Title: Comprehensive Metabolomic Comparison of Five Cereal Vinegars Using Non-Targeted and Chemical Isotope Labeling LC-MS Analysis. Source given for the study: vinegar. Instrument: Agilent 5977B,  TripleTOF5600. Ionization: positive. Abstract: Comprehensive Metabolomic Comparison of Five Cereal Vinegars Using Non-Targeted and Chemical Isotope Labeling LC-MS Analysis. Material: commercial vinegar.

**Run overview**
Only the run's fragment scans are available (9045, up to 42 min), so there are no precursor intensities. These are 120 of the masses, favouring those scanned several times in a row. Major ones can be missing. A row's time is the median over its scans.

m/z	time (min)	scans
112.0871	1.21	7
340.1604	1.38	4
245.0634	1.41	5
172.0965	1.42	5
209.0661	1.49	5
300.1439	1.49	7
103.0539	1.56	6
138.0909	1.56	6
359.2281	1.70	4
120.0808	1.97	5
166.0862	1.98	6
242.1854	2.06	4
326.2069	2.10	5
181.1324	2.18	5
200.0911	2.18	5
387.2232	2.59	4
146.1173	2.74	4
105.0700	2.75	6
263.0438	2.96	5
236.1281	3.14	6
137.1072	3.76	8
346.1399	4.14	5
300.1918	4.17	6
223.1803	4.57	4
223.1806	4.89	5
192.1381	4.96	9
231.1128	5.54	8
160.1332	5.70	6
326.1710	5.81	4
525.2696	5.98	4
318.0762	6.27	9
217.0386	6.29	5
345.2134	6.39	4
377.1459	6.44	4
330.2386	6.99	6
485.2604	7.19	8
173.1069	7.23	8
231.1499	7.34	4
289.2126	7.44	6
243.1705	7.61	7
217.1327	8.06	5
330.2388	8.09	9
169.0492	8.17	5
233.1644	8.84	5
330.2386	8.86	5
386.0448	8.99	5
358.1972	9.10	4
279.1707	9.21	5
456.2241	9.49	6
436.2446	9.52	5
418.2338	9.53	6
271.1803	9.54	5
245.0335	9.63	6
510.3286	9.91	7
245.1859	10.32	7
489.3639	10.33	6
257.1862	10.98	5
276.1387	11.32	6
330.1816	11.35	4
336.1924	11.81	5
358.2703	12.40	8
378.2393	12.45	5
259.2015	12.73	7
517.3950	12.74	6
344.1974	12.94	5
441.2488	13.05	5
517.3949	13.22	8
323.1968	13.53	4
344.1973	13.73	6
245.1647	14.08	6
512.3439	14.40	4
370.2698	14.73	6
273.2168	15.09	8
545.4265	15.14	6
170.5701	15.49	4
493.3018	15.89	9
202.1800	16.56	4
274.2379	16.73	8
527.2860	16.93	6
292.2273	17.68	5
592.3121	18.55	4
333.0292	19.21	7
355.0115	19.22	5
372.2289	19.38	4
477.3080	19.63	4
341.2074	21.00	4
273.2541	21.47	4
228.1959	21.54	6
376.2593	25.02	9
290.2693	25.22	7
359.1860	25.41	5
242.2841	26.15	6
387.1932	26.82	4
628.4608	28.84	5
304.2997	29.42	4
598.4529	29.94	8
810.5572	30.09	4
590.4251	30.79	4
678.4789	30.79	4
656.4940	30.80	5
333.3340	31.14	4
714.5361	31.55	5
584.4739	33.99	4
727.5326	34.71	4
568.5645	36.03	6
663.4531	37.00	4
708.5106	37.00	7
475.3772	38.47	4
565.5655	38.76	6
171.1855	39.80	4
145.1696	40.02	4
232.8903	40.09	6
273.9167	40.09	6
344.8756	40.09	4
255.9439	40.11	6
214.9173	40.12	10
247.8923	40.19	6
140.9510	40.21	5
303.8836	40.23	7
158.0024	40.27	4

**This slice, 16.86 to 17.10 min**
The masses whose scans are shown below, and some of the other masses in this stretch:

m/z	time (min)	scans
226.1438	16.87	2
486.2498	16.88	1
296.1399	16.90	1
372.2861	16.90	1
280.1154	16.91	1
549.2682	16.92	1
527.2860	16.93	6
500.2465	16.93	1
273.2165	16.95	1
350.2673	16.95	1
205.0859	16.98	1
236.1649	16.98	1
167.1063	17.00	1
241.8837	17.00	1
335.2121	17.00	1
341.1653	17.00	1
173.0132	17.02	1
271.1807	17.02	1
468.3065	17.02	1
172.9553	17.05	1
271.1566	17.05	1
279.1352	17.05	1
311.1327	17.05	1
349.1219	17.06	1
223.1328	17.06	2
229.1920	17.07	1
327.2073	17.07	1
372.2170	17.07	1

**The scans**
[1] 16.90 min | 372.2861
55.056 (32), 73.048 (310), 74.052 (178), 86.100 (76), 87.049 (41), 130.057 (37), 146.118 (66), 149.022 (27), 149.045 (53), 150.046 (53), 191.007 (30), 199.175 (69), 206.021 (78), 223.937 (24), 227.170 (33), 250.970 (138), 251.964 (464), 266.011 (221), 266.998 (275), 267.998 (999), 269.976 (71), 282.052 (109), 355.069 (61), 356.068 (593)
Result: Ion formula probably C19H38N3O4+. Much of the strong signal is not assigned to this ion.

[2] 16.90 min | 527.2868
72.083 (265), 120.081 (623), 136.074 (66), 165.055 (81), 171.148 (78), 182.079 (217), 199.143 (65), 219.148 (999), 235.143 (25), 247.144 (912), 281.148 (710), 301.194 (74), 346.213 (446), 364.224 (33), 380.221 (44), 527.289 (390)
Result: [M+H]+ of C28H38N4O6; a weak lead is Bilaid B, CC(C)C(NC(=O)C(N)Cc1ccccc1)C(=O)NC(C(=O)NC(Cc1ccc(O)cc1)C(=O)O)C(C)C or something close to it.
Fragment ions: 527.289 = precursor; 346.213 = C19H28N3O3+ (C9H11NO3 lost); 301.194 = C23H25+; 281.148 = C14H21N2O4+; 247.144 = C14H19N2O2+; 219.148 = C13H19N2O+; 199.143 = C10H19N2O2+; 171.148 = C9H19N2O+; 165.055 = C9H9O3+; 120.081 = C8H10N+

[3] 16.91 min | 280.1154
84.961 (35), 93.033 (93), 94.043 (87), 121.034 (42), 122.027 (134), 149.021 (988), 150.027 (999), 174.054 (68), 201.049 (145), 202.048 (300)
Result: Candidate ion formulas, none certain: C12H17F3NO3+, score 0.22.

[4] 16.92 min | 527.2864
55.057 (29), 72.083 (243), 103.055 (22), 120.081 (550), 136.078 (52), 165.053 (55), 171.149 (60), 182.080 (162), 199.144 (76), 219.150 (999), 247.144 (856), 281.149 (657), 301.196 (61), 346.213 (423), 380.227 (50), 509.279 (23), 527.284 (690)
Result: [M+H]+ of C28H38N4O6; a weak lead is Bilaid B, CC(C)C(NC(=O)C(N)Cc1ccccc1)C(=O)NC(C(=O)NC(Cc1ccc(O)cc1)C(=O)O)C(C)C or something close to it.
Fragment ions: 527.284 = precursor; 346.213 = C19H28N3O3+ (C9H11NO3 lost); 301.196 = C23H25+; 281.149 = C14H21N2O4+; 247.144 = C14H19N2O2+; 219.150 = C13H19N2O+; 199.144 = C10H19N2O2+; 171.149 = C9H19N2O+; 120.081 = C8H10N+

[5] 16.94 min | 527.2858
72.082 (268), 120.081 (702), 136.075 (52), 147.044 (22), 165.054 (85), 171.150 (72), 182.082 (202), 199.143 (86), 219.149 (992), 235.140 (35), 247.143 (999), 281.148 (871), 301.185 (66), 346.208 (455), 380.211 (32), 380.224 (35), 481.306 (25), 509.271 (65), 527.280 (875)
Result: Low-mass fragments fit 171.150 C9H19N2O+, 120.081 C8H10N+, 72.082 C4H10N+. Commonly read as 120.081 (phenylalanine immonium), though other structures fit.

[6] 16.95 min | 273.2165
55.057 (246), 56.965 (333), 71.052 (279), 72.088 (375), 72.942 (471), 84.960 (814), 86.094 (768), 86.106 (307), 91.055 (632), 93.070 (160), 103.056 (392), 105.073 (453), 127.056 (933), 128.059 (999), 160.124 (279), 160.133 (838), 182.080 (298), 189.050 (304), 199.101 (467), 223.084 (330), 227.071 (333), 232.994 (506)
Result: Candidate ion formulas, none certain: C14H29N2O3+, score 0.11.

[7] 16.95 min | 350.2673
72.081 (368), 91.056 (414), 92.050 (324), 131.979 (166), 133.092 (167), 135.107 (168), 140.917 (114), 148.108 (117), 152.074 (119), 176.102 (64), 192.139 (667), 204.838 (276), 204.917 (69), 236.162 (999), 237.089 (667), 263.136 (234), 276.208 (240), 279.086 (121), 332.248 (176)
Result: Low-mass fragments fit 148.108 C5H14N3O2+, 92.050 C6H6N+, 72.081 C4H10N+.

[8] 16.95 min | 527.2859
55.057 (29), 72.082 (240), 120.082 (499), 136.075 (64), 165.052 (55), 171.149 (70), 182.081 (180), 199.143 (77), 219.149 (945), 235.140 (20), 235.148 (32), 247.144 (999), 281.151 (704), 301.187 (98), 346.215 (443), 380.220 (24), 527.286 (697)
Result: [M+H]+ of C28H38N4O6; a weak lead is Bilaid B, CC(C)C(NC(=O)C(N)Cc1ccccc1)C(=O)NC(C(=O)NC(Cc1ccc(O)cc1)C(=O)O)C(C)C or something close to it.
Fragment ions: 527.286 = precursor; 301.187 = C13H25N4O4+; 281.151 = C14H21N2O4+; 247.144 = C14H19N2O2+; 219.149 = C13H19N2O+; 199.143 = C10H19N2O2+; 182.081 = C9H12NO3+; 171.149 = C9H19N2O+; 120.082 = C8H10N+; 72.082 = C4H10N+

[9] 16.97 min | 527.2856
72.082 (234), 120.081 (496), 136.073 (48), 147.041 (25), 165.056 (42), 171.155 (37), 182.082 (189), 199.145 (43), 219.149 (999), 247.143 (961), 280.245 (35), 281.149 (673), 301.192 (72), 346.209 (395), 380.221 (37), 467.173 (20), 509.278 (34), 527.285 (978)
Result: [M+H]+ of C28H38N4O6; a weak lead is Bilaid B, CC(C)C(NC(=O)C(N)Cc1ccccc1)C(=O)NC(C(=O)NC(Cc1ccc(O)cc1)C(=O)O)C(C)C or something close to it. Class: Carboxylic acids and derivatives.
Fragment ions: 527.285 = precursor; 301.192 = C18H25N2O2+; 281.149 = C14H21N2O4+; 247.143 = C14H19N2O2+; 219.149 = C13H19N2O+; 199.145 = C10H19N2O2+; 182.082 = C9H12NO3+; 120.081 = C8H10N+; 72.082 = C4H10N+

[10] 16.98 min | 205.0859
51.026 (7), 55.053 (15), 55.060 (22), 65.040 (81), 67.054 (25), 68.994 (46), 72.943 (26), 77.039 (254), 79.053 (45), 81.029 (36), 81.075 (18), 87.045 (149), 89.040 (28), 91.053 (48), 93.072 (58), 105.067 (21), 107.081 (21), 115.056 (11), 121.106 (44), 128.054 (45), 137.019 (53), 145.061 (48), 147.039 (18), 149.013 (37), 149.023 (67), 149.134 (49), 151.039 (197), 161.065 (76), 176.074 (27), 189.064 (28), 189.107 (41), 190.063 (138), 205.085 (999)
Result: Ion C12H13O3+, likely [M+H]+ of C12H12O3; structure open.

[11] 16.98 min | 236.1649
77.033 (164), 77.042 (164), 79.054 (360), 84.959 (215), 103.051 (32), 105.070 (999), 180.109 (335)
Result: Low-mass fragments fit 105.070 C8H9+, 79.054 C6H7+.

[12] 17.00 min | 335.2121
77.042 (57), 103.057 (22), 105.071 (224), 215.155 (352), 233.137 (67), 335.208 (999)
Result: Candidate ion formulas, none certain: C22H27N2O+, score 0.56. If right, neutral C22H26N2O, [M+H]+. Assuming C22H27N2O+: fragment formulas: 215.155 C14H19N2+, 105.071 C8H9+.

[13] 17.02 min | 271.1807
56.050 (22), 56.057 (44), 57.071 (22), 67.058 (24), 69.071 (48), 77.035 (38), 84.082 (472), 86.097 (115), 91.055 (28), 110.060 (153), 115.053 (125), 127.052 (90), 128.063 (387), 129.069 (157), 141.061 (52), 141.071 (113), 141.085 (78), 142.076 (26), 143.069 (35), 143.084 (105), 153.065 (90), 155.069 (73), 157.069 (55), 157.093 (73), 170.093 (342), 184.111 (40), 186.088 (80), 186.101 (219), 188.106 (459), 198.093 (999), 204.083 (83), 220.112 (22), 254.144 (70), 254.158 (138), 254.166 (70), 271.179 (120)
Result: Ion formula probably C17H23N2O+.
Fragment ions: 271.179 = precursor; 198.093 = C13H12NO+ (C4H11N lost); 188.106 = C12H14NO+ (C5H9N lost); 141.071 = C11H9+ (C6H14N2O lost); 128.063 = C10H8+•; 115.053 = C9H7+ (C8H16N2O lost); 110.060 = C6H8NO+ (C11H15N lost); 86.097 = C5H12N+ (C12H11NO lost)
Possible structures for C17H24N2O2 [M+H-H2O]+ (probability): 0.23 Phenglutarimide, CCN(CC)CCC1(c2ccccc2)CCC(=O)NC1=O; 0.77 not listed

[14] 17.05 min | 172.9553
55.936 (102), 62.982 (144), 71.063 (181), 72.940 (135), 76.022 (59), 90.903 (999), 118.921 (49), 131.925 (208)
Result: Reads as inorganic or metal-containing ion.

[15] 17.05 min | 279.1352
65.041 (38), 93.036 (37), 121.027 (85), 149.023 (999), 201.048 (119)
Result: Ion formula probably C14H19N2O4+.
Fragment ions: 149.023 = C8H5O3+ (C6H14N2O lost)

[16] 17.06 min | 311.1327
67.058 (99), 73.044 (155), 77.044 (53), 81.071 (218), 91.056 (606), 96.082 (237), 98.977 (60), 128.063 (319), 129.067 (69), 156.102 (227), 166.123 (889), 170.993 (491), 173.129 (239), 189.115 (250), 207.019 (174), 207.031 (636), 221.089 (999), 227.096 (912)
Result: Low-mass fragments fit 96.082 C6H10N+, 81.071 C6H9+.

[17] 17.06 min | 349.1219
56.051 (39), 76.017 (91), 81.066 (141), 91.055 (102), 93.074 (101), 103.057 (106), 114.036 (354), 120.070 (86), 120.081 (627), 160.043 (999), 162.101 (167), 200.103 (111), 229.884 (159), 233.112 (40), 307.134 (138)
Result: Low-mass fragments fit 120.081 C8H10N+, 91.055 C7H7+. Commonly read as 120.081 (phenylalanine immonium), though other structures fit.

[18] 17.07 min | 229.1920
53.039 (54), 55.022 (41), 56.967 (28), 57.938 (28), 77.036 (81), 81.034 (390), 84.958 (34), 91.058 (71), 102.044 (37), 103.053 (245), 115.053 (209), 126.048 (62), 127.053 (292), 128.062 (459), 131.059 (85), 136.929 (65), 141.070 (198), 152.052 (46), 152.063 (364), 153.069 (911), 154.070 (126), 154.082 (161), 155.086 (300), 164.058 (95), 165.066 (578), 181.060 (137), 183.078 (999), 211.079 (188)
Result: Low-mass fragments fit 53.039 C4H5+.

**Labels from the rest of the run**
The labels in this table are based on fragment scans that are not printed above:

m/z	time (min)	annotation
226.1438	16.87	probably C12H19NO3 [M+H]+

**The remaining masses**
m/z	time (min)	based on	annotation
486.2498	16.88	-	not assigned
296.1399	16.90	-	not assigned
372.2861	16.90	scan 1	tentatively C19H38N3O4+ (the spectrum may be mixed)
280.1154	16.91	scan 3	not assigned
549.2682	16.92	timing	probably [M+Na]+ of the molecule that gives 527.2860 (tentatively Bilaid B or an isomer)
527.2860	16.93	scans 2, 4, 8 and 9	tentatively Bilaid B or an isomer, C28H38N4O6 [M+H]+
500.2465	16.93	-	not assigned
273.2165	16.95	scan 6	not assigned
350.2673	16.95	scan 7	not assigned
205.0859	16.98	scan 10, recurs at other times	probably C12H12O3 [M+H]+ (perhaps background, or a peak's tail)
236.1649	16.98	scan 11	not assigned
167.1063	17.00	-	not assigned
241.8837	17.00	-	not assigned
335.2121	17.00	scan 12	not assigned
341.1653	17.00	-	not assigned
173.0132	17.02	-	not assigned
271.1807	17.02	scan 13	tentatively C17H23N2O+
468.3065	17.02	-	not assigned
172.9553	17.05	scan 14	probably an inorganic or metal-containing ion
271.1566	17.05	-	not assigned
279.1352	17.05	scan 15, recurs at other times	tentatively C14H19N2O4+ (perhaps background, or a peak's tail)
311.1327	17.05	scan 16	not assigned
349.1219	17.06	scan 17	not assigned
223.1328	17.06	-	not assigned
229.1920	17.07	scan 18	not assigned
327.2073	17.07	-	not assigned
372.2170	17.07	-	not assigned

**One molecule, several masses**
- At 16.93 min, 2 masses probably come from one molecule, tentatively Bilaid B or an isomer (C28H38N4O6): 527.2860 [M+H]+ and 549.2682 [M+Na]+.